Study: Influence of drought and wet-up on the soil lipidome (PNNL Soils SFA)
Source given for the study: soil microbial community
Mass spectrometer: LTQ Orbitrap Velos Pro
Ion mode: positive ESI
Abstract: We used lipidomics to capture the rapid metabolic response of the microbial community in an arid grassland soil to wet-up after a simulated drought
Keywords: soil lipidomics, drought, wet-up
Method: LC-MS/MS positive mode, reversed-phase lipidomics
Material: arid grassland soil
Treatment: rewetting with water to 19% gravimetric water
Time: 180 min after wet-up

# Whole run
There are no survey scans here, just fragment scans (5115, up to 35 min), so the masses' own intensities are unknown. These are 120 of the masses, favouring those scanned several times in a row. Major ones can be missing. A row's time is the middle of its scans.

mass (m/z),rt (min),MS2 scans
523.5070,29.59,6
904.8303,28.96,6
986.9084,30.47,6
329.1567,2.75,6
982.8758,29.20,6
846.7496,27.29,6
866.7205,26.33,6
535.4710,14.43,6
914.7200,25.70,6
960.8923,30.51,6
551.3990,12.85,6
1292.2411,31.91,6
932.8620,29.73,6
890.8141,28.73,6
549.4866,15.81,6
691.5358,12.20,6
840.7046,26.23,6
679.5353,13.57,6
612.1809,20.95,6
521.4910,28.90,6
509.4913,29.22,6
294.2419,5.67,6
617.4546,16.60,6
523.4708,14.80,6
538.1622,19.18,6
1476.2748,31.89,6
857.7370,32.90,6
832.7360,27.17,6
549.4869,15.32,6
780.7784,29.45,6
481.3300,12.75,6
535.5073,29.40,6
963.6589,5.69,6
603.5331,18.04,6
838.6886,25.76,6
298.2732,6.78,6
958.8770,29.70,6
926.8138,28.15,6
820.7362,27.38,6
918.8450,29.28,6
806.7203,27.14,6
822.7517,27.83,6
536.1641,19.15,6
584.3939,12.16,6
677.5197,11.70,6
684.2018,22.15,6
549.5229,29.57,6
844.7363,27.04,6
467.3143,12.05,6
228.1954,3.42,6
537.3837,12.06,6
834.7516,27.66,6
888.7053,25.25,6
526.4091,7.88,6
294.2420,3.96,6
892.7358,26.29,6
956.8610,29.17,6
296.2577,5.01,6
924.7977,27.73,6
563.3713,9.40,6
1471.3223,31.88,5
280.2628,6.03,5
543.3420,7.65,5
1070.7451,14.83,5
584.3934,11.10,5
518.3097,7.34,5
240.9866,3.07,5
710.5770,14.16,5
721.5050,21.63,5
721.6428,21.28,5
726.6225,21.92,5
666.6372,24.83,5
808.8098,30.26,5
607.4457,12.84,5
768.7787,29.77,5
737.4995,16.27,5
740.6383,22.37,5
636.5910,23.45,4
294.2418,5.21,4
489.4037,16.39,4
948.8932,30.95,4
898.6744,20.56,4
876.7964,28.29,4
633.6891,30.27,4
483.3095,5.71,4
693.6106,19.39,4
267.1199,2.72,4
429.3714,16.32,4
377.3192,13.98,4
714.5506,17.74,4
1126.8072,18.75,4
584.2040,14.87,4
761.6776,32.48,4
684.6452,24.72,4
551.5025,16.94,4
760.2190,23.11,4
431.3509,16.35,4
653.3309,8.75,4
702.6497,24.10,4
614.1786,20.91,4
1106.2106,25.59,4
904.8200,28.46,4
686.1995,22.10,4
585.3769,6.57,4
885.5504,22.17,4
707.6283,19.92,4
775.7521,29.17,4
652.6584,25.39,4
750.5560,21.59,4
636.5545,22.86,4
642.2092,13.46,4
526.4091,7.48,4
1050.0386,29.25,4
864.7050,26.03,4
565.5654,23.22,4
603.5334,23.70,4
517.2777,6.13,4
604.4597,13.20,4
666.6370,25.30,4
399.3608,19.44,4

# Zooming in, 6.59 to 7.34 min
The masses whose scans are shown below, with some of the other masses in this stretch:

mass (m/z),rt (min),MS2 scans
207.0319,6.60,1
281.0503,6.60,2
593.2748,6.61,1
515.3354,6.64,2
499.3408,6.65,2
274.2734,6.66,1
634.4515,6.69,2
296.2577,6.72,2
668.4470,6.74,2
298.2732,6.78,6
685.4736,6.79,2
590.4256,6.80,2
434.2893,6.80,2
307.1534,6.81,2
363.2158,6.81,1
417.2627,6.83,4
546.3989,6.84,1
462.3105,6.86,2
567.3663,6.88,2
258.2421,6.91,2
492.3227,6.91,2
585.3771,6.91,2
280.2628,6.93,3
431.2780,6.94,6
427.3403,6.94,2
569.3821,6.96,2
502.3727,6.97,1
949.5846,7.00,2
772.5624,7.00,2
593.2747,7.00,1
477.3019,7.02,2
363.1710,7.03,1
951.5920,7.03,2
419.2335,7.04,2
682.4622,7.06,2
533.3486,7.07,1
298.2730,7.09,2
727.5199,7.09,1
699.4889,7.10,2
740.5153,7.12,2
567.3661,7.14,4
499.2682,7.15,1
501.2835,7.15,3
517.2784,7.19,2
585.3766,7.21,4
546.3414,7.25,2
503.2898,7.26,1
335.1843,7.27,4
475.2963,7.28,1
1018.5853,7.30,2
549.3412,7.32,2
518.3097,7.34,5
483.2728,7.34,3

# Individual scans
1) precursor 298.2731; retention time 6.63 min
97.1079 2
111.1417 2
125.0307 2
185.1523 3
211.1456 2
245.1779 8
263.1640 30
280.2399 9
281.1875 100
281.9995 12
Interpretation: Ion formula C18H36NO2+; adduct and structure open. Much of the strong signal is not assigned to this ion.

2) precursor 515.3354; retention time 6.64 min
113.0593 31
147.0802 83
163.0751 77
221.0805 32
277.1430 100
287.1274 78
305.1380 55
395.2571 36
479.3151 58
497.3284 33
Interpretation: Ion formula C31H47O6+; adduct and structure open.
Peaks:
  479.3151: C31H43O4+ loss of 2 H2O
  395.2571: C26H35O3+
  305.1380: C17H21O5+
  287.1274: C17H19O4+
  277.1430: C16H21O4+
  221.0805: C12H13O4+
  163.0751: C10H11O2+
  147.0802: C10H11O+
  113.0593: C6H9O2+

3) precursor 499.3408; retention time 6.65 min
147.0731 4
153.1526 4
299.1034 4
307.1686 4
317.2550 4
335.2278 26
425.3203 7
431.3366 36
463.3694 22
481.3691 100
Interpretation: Best ion formula, uncertain: C31H47O5+. A better scan would help confirm this. Much of the strong signal is not assigned to this ion.

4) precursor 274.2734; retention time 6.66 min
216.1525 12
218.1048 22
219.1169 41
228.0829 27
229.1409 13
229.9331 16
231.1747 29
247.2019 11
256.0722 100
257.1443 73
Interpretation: Best ion formula, uncertain: C16H36NO2+. Much of the strong signal is not assigned to this ion.

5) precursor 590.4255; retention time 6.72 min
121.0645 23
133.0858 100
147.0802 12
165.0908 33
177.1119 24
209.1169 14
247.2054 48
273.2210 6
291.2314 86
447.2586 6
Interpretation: [M+NH4]+ of C31H56O9; a weak lead is CCCCCCCCCc1ccc(OCCOCCOCCOCCOCCOCCOCCOCCO)cc1 or something close to it.
Peaks:
  447.2586: C22H39O9+
  291.2314: C19H31O2+
  273.2210: C19H29O+
  247.2054: C17H27O+
  209.1169: C12H17O3+
  165.0908: C10H13O2+
  147.0802: C10H11O+
  121.0645: C8H9O+
Candidates for C31H56O9 [M+NH4]+, with the chance of each:
  CCCCCCCCCc1ccc(OCCOCCOCCOCCOCCOCCOCCOCCO)cc1, p=32%
  CCCCCCC(C)(C)c1ccc(OCCOCCOCCOCCOCCOCCOCCOCCO)cc1, p=6%
  CCC(C)CCC(CC)c1ccc(OCCOCCOCCOCCOCCOCCOCCOCCO)cc1, p=4%
  CCCCC(CCCC)c1ccc(OCCOCCOCCOCCOCCOCCOCCOCCO)cc1, p=4%
  CCCCCC(C)(CC)c1ccc(OCCOCCOCCOCCOCCOCCOCCOCCO)cc1, p=3%
  not listed, p=51%

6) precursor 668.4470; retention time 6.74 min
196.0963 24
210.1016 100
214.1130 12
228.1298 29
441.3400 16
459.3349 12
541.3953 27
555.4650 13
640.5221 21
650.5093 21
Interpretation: [M+H]+ of C35H61N3O9; a weak lead is CCC(C)C1C(=O)OC(C(C)C)C(=O)N(C)C(CC(C)C)C(=O)OC(C(C)C)C(=O)N(C)C(C(C)C)C(=O)OC(C(C)C)C(=O)N1C or something close to it. Likely class: Peptidomimetics. A better scan would help confirm this.
Peaks:
  541.3953: C30H55NO7+•
  459.3349: C28H45NO4+•
  210.1016: C13H12N3+
  196.0963: C10H14NO3+

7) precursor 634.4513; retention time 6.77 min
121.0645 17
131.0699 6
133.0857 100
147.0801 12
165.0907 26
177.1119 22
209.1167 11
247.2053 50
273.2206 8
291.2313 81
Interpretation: Tentatively Nonoxynol-9, CCCCCCCCCc1ccc(OCCOCCOCCOCCOCCOCCOCCOCCOCCO)cc1 (C33H60O10, [M+NH4]+). Likely class: Phenol ethers.
Peaks:
  291.2313: C19H31O2+
  273.2206: C19H29O+
  247.2053: C17H27O+
  209.1167: C12H17O3+
  177.1119: C8H17O4+
  165.0907: C10H13O2+
  147.0801: C10H11O+
  133.0857: C6H13O3+
  131.0699: C6H11O3+
  121.0645: C8H9O+
Candidates for C33H60O10 [M+NH4]+, with the chance of each:
  Nonoxynol-9, CCCCCCCCCc1ccc(OCCOCCOCCOCCOCCOCCOCCOCCOCCO)cc1, p=52%
  CCC(C)CCC(CC)c1ccc(OCCOCCOCCOCCOCCOCCOCCOCCOCCO)cc1, p=7%
  CCC(C)CC(C)(CC)c1ccc(OCCOCCOCCOCCOCCOCCOCCOCCOCCO)cc1, p=6%
  CCCCCCC(C)(C)c1ccc(OCCOCCOCCOCCOCCOCCOCCOCCOCCO)cc1, p=5%
  not listed, p=30%

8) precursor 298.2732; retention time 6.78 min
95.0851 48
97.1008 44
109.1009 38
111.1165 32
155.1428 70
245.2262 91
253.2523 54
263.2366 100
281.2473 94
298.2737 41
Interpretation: Ion C18H36NO2+, likely [M+H]+ of C18H35NO2; structure open.
Peaks:
  298.2737: precursor
  281.2473: C18H33O2+ loss of NH3
  263.2366: C18H31O+ loss of H2O + NH3
  253.2523: C17H33O+ loss of CH3NO
  245.2262: C18H29+ loss of 2 H2O + NH3
  155.1428: C10H19O+
  111.1165: C8H15+
  109.1009: C8H13+
  97.1008: C7H13+
  95.0851: C7H11+
Candidates for C18H35NO2 [M+H]+, with the chance of each:
  CCCCCCCCCC(=O)CCCCCCCC(N)=O (in silico), p=14%
  9-aminooctadec-9-enoic acid, CCCCCCCCC=C(N)CCCCCCCC(=O)O, p=4%
  8-(3-octyloxiran-2-yl)octanamide, CCCCCCCCC1OC1CCCCCCCC(N)=O, p=3%
  not listed, p=79%

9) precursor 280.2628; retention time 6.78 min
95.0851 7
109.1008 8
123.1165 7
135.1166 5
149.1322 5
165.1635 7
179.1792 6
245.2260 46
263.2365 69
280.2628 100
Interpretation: Ion formula C18H34NO+; adduct and structure open.
Peaks:
  280.2628: precursor
  263.2365: C18H31O+ loss of NH3
  245.2260: C18H29+ loss of H2O + NH3
  179.1792: C13H23+
  165.1635: C12H21+
  149.1322: C11H17+
  135.1166: C10H15+
  123.1165: C9H15+
  109.1008: C8H13+
  95.0851: C7H11+

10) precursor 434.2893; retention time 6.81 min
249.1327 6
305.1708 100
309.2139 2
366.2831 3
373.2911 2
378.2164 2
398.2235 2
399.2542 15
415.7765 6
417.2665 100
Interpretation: Best ion formula, uncertain: C25H40NO5+. A better scan would help confirm this.

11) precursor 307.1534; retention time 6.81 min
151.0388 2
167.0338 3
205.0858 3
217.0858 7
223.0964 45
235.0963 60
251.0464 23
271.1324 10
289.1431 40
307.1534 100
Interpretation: Ion formula C17H23O5+; adduct and structure open.
Peaks:
  307.1534: precursor
  289.1431: C17H21O4+ loss of H2O
  271.1324: C17H19O3+ loss of 2 H2O
  235.0963: C13H15O4+ loss of C4H8O
  223.0964: C12H15O4+ loss of C5H8O
  217.0858: C13H13O3+ loss of C4H10O2
  205.0858: C12H13O3+
  167.0338: C8H7O4+

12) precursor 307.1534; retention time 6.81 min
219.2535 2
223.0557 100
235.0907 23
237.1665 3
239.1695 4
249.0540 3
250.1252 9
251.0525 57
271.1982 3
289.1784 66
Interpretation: Ion formula C17H23O5+; adduct and structure open. A better scan would help confirm this. Much of the strong signal is not assigned to this ion.

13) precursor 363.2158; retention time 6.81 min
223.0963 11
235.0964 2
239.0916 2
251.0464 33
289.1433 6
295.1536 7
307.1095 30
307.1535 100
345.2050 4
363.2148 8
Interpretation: Ion C21H31O5+, likely [M+H]+ of C21H30O5; structure open.
Peaks:
  363.2148: precursor
  345.2050: C21H29O4+ loss of H2O
  307.1535: C17H23O5+ loss of C4H8
  295.1536: C16H23O5+ loss of C5H8
  289.1433: C17H21O4+ loss of C4H10O
  223.0963: C12H15O4+
Candidates for C21H30O5 [M+H]+, with the chance of each:
  CC(C)=CCc1c(O)c2c(c(C(=O)CC(C)C)c1O)OC(C(C)(C)O)C2, p=8%
  CCC(C)C(=O)c1c(O)c(CC=C(C)C)c(O)c(CC2OC2(C)C)c1O, p=6%
  not listed, p=86%

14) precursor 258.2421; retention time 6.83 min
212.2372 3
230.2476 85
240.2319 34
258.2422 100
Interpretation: Ion C15H32NO2+, likely [M+H]+ of C15H31NO2; structure open.
Peaks:
  258.2422: precursor
  240.2319: C15H30NO+ loss of H2O
  230.2476: C14H32NO+ loss of CO

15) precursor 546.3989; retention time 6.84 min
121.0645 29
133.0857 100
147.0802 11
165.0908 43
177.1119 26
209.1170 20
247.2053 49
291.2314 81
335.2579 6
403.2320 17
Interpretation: [M+NH4]+ of C29H52O8; a weak lead is CCCCCCCCCc1ccc(OCCOCCOCCOCCOCCOCCOCCO)cc1 or something close to it.
Peaks:
  403.2320: C20H35O8+
  291.2314: C19H31O2+
  247.2053: C17H27O+
  209.1170: C12H17O3+
  165.0908: C10H13O2+
  147.0802: C10H11O+
  121.0645: C8H9O+
Candidates for C29H52O8 [M+NH4]+, with the chance of each:
  CCCCCCCCCc1ccc(OCCOCCOCCOCCOCCOCCOCCO)cc1, p=21%
  CCCCCCC(C)(C)c1ccc(OCCOCCOCCOCCOCCOCCOCCO)cc1, p=17%
  not listed, p=62%

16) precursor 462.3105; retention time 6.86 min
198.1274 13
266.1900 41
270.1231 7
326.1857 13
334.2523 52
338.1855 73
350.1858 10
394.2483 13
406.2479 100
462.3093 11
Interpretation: [M+H]+ of C29H39N3O2. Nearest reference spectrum echinulin, C(Cc1cc(CC=C(C)C)cc2c(CC3NC(=O)C(C)NC3=O)c(C(C)(C)C=C)[nH]c12)=C(C)C; the fit is partial, so an isomer is as likely.
Peaks:
  462.3093: precursor
  406.2479: C25H32N3O2+ loss of C4H8
  394.2483: C24H32N3O2+ loss of C5H8
  350.1858: C21H24N3O2+
  338.1855: C20H24N3O2+
  334.2523: C24H32N+
  326.1857: C19H24N3O2+
  270.1231: C15H16N3O2+
  266.1900: C19H24N+
  198.1274: C14H16N+

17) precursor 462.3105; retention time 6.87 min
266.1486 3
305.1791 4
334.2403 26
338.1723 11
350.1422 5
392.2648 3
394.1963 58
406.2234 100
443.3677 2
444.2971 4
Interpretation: Ion formula C29H40N3O2+; adduct and structure open. A better scan would help confirm this. Much of the strong signal is not assigned to this ion.

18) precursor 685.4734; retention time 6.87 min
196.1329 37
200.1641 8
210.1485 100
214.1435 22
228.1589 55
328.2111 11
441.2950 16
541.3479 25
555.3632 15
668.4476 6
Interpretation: Elutes with scan 6, and the two masses fit one molecule, C35H61N3O9, as [M+H]+ there and [M+NH4]+ here. So this ion is probably C35H65N4O9+.
Peaks:
  668.4476: C35H62N3O9+ loss of NH3
  555.3632: C29H51N2O8+
  541.3479: C28H49N2O8+
  441.2950: C23H41N2O6+
  328.2111: C17H30NO5+
  228.1589: C12H22NO3+
  214.1435: C11H20NO3+
  210.1485: C12H20NO2+
  200.1641: C11H22NO2+
  196.1329: C11H18NO2+
Candidates for C35H61N3O9 [M+NH4]+, with the chance of each:
  Enniatin A1, CCC(C)C1C(=O)OC(C(C)C)C(=O)N(C)C(C(C)CC)C(=O)OC(C(C)C)C(=O)N(C)C(C(C)C)C(=O)OC(C(C)C)C(=O)N1C, p=10%
  CCC(C)C1C(=O)OC(C(C)C)C(=O)N(C)C(CC(C)C)C(=O)OC(C(C)C)C(=O)N(C)C(C(C)C)C(=O)OC(C(C)C)C(=O)N1C, p=3%
  not listed, p=87%

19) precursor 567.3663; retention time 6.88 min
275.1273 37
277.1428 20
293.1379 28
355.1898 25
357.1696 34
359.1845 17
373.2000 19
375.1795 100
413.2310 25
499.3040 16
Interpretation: Ion formula C35H51O6+; adduct and structure open.
Peaks:
  499.3040: C30H43O6+ loss of C5H8
  413.2310: C25H33O5+
  375.1795: C21H27O6+
  373.2000: C22H29O5+
  359.1845: C21H27O5+
  357.1696: C21H25O5+
  355.1898: C22H27O4+
  293.1379: C16H21O5+
  277.1428: C16H21O4+
  275.1273: C16H19O4+

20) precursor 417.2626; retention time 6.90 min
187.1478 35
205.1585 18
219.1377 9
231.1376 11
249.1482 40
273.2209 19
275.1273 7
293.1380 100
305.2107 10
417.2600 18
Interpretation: Ion formula C25H37O5+; adduct and structure open.
Peaks:
  417.2600: precursor
  305.2107: C19H29O3+
  293.1380: C16H21O5+
  275.1273: C16H19O4+
  273.2209: C19H29O+
  249.1482: C15H21O3+
  231.1376: C15H19O2+
  219.1377: C14H19O2+
  205.1585: C14H21O+
  187.1478: C14H19+

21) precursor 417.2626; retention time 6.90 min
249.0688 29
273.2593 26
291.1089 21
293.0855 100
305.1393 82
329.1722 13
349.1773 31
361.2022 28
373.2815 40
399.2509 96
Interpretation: Best ion formula, uncertain: C25H37O5+. A better scan would help confirm this.

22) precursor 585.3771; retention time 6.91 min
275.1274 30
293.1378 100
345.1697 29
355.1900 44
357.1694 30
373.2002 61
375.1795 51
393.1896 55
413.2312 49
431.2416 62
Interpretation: Ion C35H53O7+, likely [M+H]+ of C35H52O7; structure open.
Peaks:
  431.2416: C25H35O6+
  413.2312: C25H33O5+
  393.1896: C21H29O7+
  375.1795: C21H27O6+
  373.2002: C22H29O5+
  357.1694: C21H25O5+
  355.1900: C22H27O4+
  345.1697: C20H25O5+
  293.1378: C16H21O5+
  275.1274: C16H19O4+

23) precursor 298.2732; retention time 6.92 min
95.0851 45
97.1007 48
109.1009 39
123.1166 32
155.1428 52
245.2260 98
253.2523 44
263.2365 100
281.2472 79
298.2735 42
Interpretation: Ion formula C18H36NO2+; adduct and structure open. Likely class: Fatty Acyls.
Peaks:
  298.2735: precursor
  281.2472: C18H33O2+ loss of NH3
  263.2365: C18H31O+ loss of H2O + NH3
  253.2523: C17H33O+ loss of CH3NO
  245.2260: C18H29+ loss of 2 H2O + NH3
  155.1428: C10H19O+
  123.1166: C9H15+
  109.1009: C8H13+
  97.1007: C7H13+
  95.0851: C7H11+
Candidates for C18H35NO2 [M+H]+, with the chance of each:
  CCCCCCCCCC(=O)CCCCCCCC(N)=O (in silico), p=13%
  10-oxooctadecanamide, CCCCCCCCC(=O)CCCCCCCCC(N)=O, p=3%
  not listed, p=84%

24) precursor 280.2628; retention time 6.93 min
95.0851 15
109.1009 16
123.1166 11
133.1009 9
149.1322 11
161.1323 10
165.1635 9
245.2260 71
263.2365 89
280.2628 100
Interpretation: Ion formula C18H34NO+; adduct and structure open.
Peaks:
  280.2628: precursor
  263.2365: C18H31O+ loss of NH3
  245.2260: C18H29+ loss of H2O + NH3
  165.1635: C12H21+
  149.1322: C11H17+
  133.1009: C10H13+
  123.1166: C9H15+
  109.1009: C8H13+
  95.0851: C7H11+

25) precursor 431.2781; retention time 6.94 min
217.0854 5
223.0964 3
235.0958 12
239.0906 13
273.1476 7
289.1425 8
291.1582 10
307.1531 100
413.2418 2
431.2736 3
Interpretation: Ion C26H39O5+, likely [M+H]+ of C26H38O5; structure open.
Peaks:
  431.2736: precursor
  307.1531: C17H23O5+
  291.1582: C17H23O4+
  289.1425: C17H21O4+
  273.1476: C17H21O3+
  239.0906: C12H15O5+
  235.0958: C13H15O4+
  217.0854: C13H13O3+
Candidates for C26H38O5 [M+H]+, with the chance of each:
  Lupulone C, CC(C)=CCC1(CC=C(C)C)C(=O)C(C(=O)CC(C)C)=C2OC(C(C)(C)O)CC2=C1O, p=19%
  CC(C)=CCC1=C2OC(C(C)(C)O)CC2(CC=C(C)C)C(=O)C(C(=O)CC(C)C)=C1O, p=6%
  CCC(C)C(=O)C1=C(O)C(CC=C(C)C)=C2OC(C(C)(C)O)CC2(CC=C(C)C)C1=O (in silico), p=4%
  CCC(C)C(=O)C1=C2OC(C(C)(C)O)CC2=C(O)C(CC=C(C)C)(CC=C(C)C)C1=O, p=3%
  not listed, p=68%

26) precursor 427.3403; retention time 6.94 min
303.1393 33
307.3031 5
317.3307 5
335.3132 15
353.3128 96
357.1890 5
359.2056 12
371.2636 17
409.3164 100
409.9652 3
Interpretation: Best ion formula, uncertain: C25H47O5+. A better scan would help confirm this. Much of the strong signal is not assigned to this ion.

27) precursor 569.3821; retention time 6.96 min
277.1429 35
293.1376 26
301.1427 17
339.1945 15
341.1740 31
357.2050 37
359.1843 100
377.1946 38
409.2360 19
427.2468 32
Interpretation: Ion C35H53O6+, likely [M+H]+ of C35H52O6; structure open.
Peaks:
  427.2468: C26H35O5+
  409.2360: C26H33O4+
  377.1946: C21H29O6+
  359.1843: C21H27O5+
  357.2050: C22H29O4+
  341.1740: C21H25O4+
  339.1945: C22H27O3+
  301.1427: C18H21O4+
  293.1376: C16H21O5+
  277.1429: C16H21O4+

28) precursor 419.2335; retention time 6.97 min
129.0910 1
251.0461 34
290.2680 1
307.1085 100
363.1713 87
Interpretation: [M+H]+ of C24H35O4P; a weak lead is CC(C)(C)c1ccc(OP(=O)(O)Oc2ccccc2C(C)(C)C)c(C(C)(C)C)c1 or something close to it. Likely class: Organic phosphoric acids and derivatives.
Peaks:
  363.1713: C20H28O4P+ loss of C4H8
  307.1085: C16H20O4P+
  251.0461: C12H12O4P+
Candidates for C24H35O4P [M+H]+, with the chance of each:
  CC(C)(C)c1ccc(OP(=O)(O)Oc2ccccc2C(C)(C)C)c(C(C)(C)C)c1, p=22%
  CC(C)(C)c1ccc(OP(=O)(O)Oc2ccc(C(C)(C)C)cc2C(C)(C)C)cc1 (in silico), p=5%
  not listed, p=73%

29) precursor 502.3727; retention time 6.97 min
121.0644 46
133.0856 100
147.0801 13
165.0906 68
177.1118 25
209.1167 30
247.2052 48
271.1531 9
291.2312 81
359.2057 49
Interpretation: [M+NH4]+ of C27H48O7; a weak lead is CCCCCCCCCc1ccc(OCCOCCOCCOCCOCCOCCO)cc1 or something close to it.
Peaks:
  359.2057: C18H31O7+
  271.1531: C14H23O5+
  247.2052: C17H27O+
  209.1167: C12H17O3+
  165.0906: C10H13O2+
  147.0801: C10H11O+
  121.0644: C8H9O+
Candidates for C27H48O7 [M+NH4]+, with the chance of each:
  CCCCCCCCCc1ccc(OCCOCCOCCOCCOCCOCCO)cc1, p=37%
  CCCCCCC(C)(C)c1ccc(OCCOCCOCCOCCOCCOCCO)cc1, p=29%
  CCC(C)CCC(CC)c1ccc(OCCOCCOCCOCCOCCOCCO)cc1, p=4%
  not listed, p=30%

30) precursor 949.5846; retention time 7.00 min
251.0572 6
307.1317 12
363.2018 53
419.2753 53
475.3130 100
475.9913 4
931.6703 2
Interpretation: Best ion formula, uncertain: C56H87O8P2+. A better scan would help confirm this.
Peaks:
  307.1317: C20H19O3+
Candidates for C28H43O4P [2M+H]+, with the chance of each:
  bis(2,4-ditert-butylphenyl) hydrogen phosphate, CC(C)(C)c1ccc(OP(=O)(O)Oc2ccc(C(C)(C)C)cc2C(C)(C)C)c(C(C)(C)C)c1, p=29%
  bis(2,6-ditert-butylphenyl) hydrogen phosphate, CC(C)(C)c1cccc(C(C)(C)C)c1OP(=O)(O)Oc1c(C(C)(C)C)cccc1C(C)(C)C, p=3%
  not listed, p=68%

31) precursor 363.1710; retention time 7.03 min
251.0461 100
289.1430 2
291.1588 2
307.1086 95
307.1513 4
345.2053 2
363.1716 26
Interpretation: Best ion formula, uncertain: C20H28O4P+.
Peaks:
  363.1716: precursor
  307.1086: C16H20O4P+ loss of C4H8
  251.0461: C12H12O4P+
Candidates for C20H27O4P [M+H]+, with the chance of each:
  bis(4-tert-butylphenyl) hydrogen phosphate, CC(C)(C)c1ccc(OP(=O)(O)Oc2ccc(C(C)(C)C)cc2)cc1, p=17%
  dibutyl (4-phenylphenyl) phosphate, CCCCOP(=O)(OCCCC)Oc1ccc(-c2ccccc2)cc1, p=6%
  bis(2-tert-butylphenyl) hydrogen phosphate, CC(C)(C)c1ccccc1OP(=O)(O)Oc1ccccc1C(C)(C)C, p=3%
  not listed, p=74%

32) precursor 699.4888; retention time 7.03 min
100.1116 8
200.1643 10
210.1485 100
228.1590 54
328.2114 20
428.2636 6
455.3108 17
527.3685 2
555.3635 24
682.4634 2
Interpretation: [M+NH4]+ of Enniatin A (C36H63N3O9); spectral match. CCC(C)C1C(=O)OC(C(C)C)C(=O)N(C)C(C(C)CC)C(=O)OC(C(C)C)C(=O)N(C)C(C(C)CC)C(=O)OC(C(C)C)C(=O)N1C Regioisomers cannot be ruled out by MS2.
Peaks:
  682.4634: C36H64N3O9+ loss of NH3
  555.3635: C29H51N2O8+
  455.3108: C24H43N2O6+
  428.2636: C22H38NO7+
  328.2114: C17H30NO5+
  228.1590: C12H22NO3+
  210.1485: C12H20NO2+
  200.1643: C11H22NO2+
  100.1116: C6H14N+

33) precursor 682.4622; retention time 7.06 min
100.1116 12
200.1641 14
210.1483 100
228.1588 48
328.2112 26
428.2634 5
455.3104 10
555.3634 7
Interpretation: Appears at about the same time as scan 32, and the two masses fit one molecule, C36H63N3O9, as [M+NH4]+ there and [M+H]+ here. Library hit: Enniatin A; C36H63N3O9; [M+H]+; C1(C(C)C)OC(=O)C(C(C)CC)N(C)C(=O)C(C(C)C)OC(=O)C(C(C)CC)N(C)C(=O)C(C(C)C)OC(=O)C(C(C)CC)N(C)C1=O. Isomers are not excluded.
Peaks:
  555.3634: C29H51N2O8+
  455.3104: C24H43N2O6+
  428.2634: C22H38NO7+
  328.2112: C17H30NO5+
  228.1588: C12H22NO3+
  210.1483: C12H20NO2+
  200.1641: C11H22NO2+
  100.1116: C6H14N+

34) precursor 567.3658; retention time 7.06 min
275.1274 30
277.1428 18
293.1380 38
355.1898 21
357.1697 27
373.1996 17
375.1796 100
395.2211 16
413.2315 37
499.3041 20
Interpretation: Ion formula C35H51O6+; adduct and structure open.
Peaks:
  499.3041: C30H43O6+ loss of C5H8
  413.2315: C25H33O5+
  395.2211: C25H31O4+
  375.1796: C21H27O6+
  373.1996: C22H29O5+
  357.1697: C21H25O5+
  355.1898: C22H27O4+
  293.1380: C16H21O5+
  277.1428: C16H21O4+
  275.1274: C16H19O4+

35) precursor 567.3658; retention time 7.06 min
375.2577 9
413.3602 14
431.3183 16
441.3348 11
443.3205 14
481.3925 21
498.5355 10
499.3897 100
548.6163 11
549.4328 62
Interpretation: Ion formula C35H51O6+; adduct and structure open. A better scan would help confirm this. Much of the strong signal is not assigned to this ion.

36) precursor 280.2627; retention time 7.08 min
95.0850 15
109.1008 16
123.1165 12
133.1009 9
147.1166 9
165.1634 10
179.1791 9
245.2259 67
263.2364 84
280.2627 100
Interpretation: Ion formula C18H34NO+; adduct and structure open.
Peaks:
  280.2627: precursor
  263.2364: C18H31O+ loss of NH3
  245.2259: C18H29+ loss of H2O + NH3
  179.1791: C13H23+
  165.1634: C12H21+
  147.1166: C11H15+
  133.1009: C10H13+
  123.1165: C9H15+
  109.1008: C8H13+
  95.0850: C7H11+

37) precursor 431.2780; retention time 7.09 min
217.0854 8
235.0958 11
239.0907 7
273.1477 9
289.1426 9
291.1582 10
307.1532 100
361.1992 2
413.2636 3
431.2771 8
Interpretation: Ion C26H39O5+, likely [M+H]+ of C26H38O5; structure open.
Peaks:
  431.2771: precursor
  307.1532: C17H23O5+
  291.1582: C17H23O4+
  289.1426: C17H21O4+
  273.1477: C17H21O3+
  239.0907: C12H15O5+
  235.0958: C13H15O4+
  217.0854: C13H13O3+
Candidates for C26H38O5 [M+H]+, with the chance of each:
  Lupulone C, CC(C)=CCC1(CC=C(C)C)C(=O)C(C(=O)CC(C)C)=C2OC(C(C)(C)O)CC2=C1O, p=19%
  CC(C)=CCC1=C2OC(C(C)(C)O)CC2(CC=C(C)C)C(=O)C(C(=O)CC(C)C)=C1O, p=6%
  CCC(C)C(=O)C1=C(O)C(CC=C(C)C)=C2OC(C(C)(C)O)CC2(CC=C(C)C)C1=O (in silico), p=4%
  CCC(C)C(=O)C1=C2OC(C(C)(C)O)CC2=C(O)C(CC=C(C)C)(CC=C(C)C)C1=O, p=3%
  not listed, p=68%

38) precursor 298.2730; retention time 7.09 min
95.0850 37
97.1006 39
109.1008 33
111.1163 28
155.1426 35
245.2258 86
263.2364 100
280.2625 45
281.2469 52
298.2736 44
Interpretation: Ion formula C18H36NO2+; adduct and structure open. Likely class: Fatty Acyls.
Peaks:
  298.2736: precursor
  281.2469: C18H33O2+ loss of NH3
  280.2625: C18H34NO+ loss of H2O
  263.2364: C18H31O+ loss of H2O + NH3
  245.2258: C18H29+ loss of 2 H2O + NH3
  155.1426: C10H19O+
  111.1163: C8H15+
  109.1008: C8H13+
  97.1006: C7H13+
  95.0850: C7H11+

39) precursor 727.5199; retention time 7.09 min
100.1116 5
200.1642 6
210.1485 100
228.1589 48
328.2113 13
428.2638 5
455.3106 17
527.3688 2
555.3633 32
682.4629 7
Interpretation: Best ion formula, uncertain: C38H71N4O9+.
Peaks:
  682.4629: C36H64N3O9+ loss of C2H7N
  555.3633: C29H51N2O8+
  455.3106: C24H43N2O6+
  428.2638: C22H38NO7+
  328.2113: C17H30NO5+
  228.1589: C12H22NO3+
  210.1485: C12H20NO2+
  200.1642: C11H22NO2+
  100.1116: C6H14N+

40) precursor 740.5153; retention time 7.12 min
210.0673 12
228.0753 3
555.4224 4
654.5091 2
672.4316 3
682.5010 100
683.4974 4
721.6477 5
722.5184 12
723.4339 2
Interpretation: Ion formula C38H70N5O9+; adduct and structure open. This ion alone may not settle the call.
Peaks:
  682.5010: C37H68N3O8+ loss of CH2N2O
  210.0673: C14H10O2+•

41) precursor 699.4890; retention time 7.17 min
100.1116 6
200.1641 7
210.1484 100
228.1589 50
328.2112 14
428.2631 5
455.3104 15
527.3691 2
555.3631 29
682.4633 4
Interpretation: Level 2: Enniatin A | C36H63N3O9 | [M+NH4]+ | CCC(C)C1C(=O)OC(C(C)C)C(=O)N(C)C(C(C)CC)C(=O)OC(C(C)C)C(=O)N(C)C(C(C)CC)C(=O)OC(C(C)C)C(=O)N1C Regioisomers cannot be ruled out by MS2.
Peaks:
  682.4633: C36H64N3O9+ loss of NH3
  555.3631: C29H51N2O8+
  455.3104: C24H43N2O6+
  428.2631: C22H38NO7+
  328.2112: C17H30NO5+
  228.1589: C12H22NO3+
  210.1484: C12H20NO2+
  200.1641: C11H22NO2+
  100.1116: C6H14N+

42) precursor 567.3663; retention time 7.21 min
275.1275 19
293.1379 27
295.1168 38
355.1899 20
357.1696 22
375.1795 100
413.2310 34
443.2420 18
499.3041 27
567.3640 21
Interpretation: Ion formula C35H51O6+; adduct and structure open.
Peaks:
  567.3640: precursor
  499.3041: C30H43O6+ loss of C5H8
  443.2420: C26H35O6+
  413.2310: C25H33O5+
  375.1795: C21H27O6+
  357.1696: C21H25O5+
  355.1899: C22H27O4+
  295.1168: C15H19O6+
  293.1379: C16H21O5+
  275.1275: C16H19O4+

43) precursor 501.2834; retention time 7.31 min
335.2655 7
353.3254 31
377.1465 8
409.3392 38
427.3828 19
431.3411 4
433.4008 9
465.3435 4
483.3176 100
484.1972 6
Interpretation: Best ion formula, uncertain: C29H41O7+. A better scan would help confirm this. Much of the strong signal is not assigned to this ion.

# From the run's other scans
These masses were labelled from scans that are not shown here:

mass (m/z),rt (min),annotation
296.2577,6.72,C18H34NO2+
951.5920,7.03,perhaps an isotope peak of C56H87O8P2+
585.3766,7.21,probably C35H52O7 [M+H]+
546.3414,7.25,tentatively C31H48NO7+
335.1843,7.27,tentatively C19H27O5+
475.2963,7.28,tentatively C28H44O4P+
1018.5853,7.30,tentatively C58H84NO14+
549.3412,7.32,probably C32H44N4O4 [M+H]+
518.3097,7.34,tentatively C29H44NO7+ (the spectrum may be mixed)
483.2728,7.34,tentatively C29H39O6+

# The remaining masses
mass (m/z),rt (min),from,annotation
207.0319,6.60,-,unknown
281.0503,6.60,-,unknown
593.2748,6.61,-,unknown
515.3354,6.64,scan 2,C31H47O6+
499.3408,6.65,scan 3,tentatively C31H47O5+ (the spectrum may be mixed)
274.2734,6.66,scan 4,tentatively C16H36NO2+ (the spectrum may be mixed)
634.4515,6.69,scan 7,"tentatively Nonoxynol-9, C33H60O10 [M+NH4]+, usually a lab contaminant"
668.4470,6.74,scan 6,"tentatively CCC(C)C1C(=O)OC(C(C)C)C(=O)N(C)C(CC(C)C)C(=O)OC(C(C)C)C(=O)N(C)C(C(C)C)C(=O)OC(C(C)C)C(=O)N1C or an isomer, C35H61N3O9 [M+H]+"
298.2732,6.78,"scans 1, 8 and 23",probably C18H35NO2 [M+H]+
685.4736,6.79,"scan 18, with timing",probably [M+NH4]+ of the molecule that gives 668.4470 (C35H61N3O9)
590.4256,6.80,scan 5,"tentatively CCCCCCCCCc1ccc(OCCOCCOCCOCCOCCOCCOCCOCCO)cc1 or an isomer, C31H56O9 [M+NH4]+, usually a lab contaminant"
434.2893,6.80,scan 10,tentatively C25H40NO5+
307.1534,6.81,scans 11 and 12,C17H23O5+
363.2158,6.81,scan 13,probably C21H30O5 [M+H]+
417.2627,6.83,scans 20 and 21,C25H37O5+
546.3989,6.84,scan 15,"tentatively CCCCCCCCCc1ccc(OCCOCCOCCOCCOCCOCCOCCO)cc1 or an isomer, C29H52O8 [M+NH4]+, usually a lab contaminant"
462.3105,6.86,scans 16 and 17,"tentatively echinulin or an isomer, C29H39N3O2 [M+H]+"
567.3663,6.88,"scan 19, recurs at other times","C35H51O6+ (perhaps background, or a peak's tail)"
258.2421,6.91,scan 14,probably C15H31NO2 [M+H]+
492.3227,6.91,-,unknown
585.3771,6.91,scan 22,probably C35H52O7 [M+H]+
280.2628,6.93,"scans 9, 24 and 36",C18H34NO+
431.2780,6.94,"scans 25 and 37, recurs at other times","probably C26H38O5 [M+H]+ (perhaps background, or a peak's tail)"
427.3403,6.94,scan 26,tentatively C25H47O5+ (the spectrum may be mixed)
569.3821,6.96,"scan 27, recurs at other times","probably C35H52O6 [M+H]+ (perhaps background, or a peak's tail)"
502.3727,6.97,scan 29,"tentatively CCCCCCCCCc1ccc(OCCOCCOCCOCCOCCOCCO)cc1 or an isomer, C27H48O7 [M+NH4]+, usually a lab contaminant"
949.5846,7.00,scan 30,tentatively C56H87O8P2+
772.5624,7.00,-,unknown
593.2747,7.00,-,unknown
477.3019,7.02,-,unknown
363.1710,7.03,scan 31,tentatively C20H28O4P+
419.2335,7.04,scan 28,"tentatively CC(C)(C)c1ccc(OP(=O)(O)Oc2ccccc2C(C)(C)C)c(C(C)(C)C)c1 or an isomer, C24H35O4P [M+H]+, usually a lab contaminant"
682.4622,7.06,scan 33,"putatively Enniatin A or an isomer, C36H63N3O9 [M+H]+"
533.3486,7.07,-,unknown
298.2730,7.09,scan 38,C18H36NO2+
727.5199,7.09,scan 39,tentatively C38H71N4O9+
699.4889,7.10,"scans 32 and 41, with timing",probably [M+NH4]+ of the molecule that gives 682.4622 (putatively Enniatin A or an isomer)
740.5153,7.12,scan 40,probably C38H70N5O9+
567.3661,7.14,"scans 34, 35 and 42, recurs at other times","C35H51O6+ (perhaps background, or a peak's tail)"
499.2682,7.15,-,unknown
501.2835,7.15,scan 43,tentatively C29H41O7+ (the spectrum may be mixed)
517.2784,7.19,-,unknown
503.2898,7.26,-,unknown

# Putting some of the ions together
- At 6.74 min, 2 masses probably come from one molecule, tentatively CCC(C)C1C(=O)OC(C(C)C)C(=O)N(C)C(CC(C)C)C(=O)OC(C(C)C)C(=O)N(C)C(C(C)C)C(=O)OC(C(C)C)C(=O)N1C or an isomer (C35H61N3O9): 668.4470 [M+H]+ and 685.4736 [M+NH4]+.
- At 7.06 min, 2 masses probably come from one molecule, putatively Enniatin A or an isomer (C36H63N3O9): 682.4622 [M+H]+ and 699.4889 [M+NH4]+.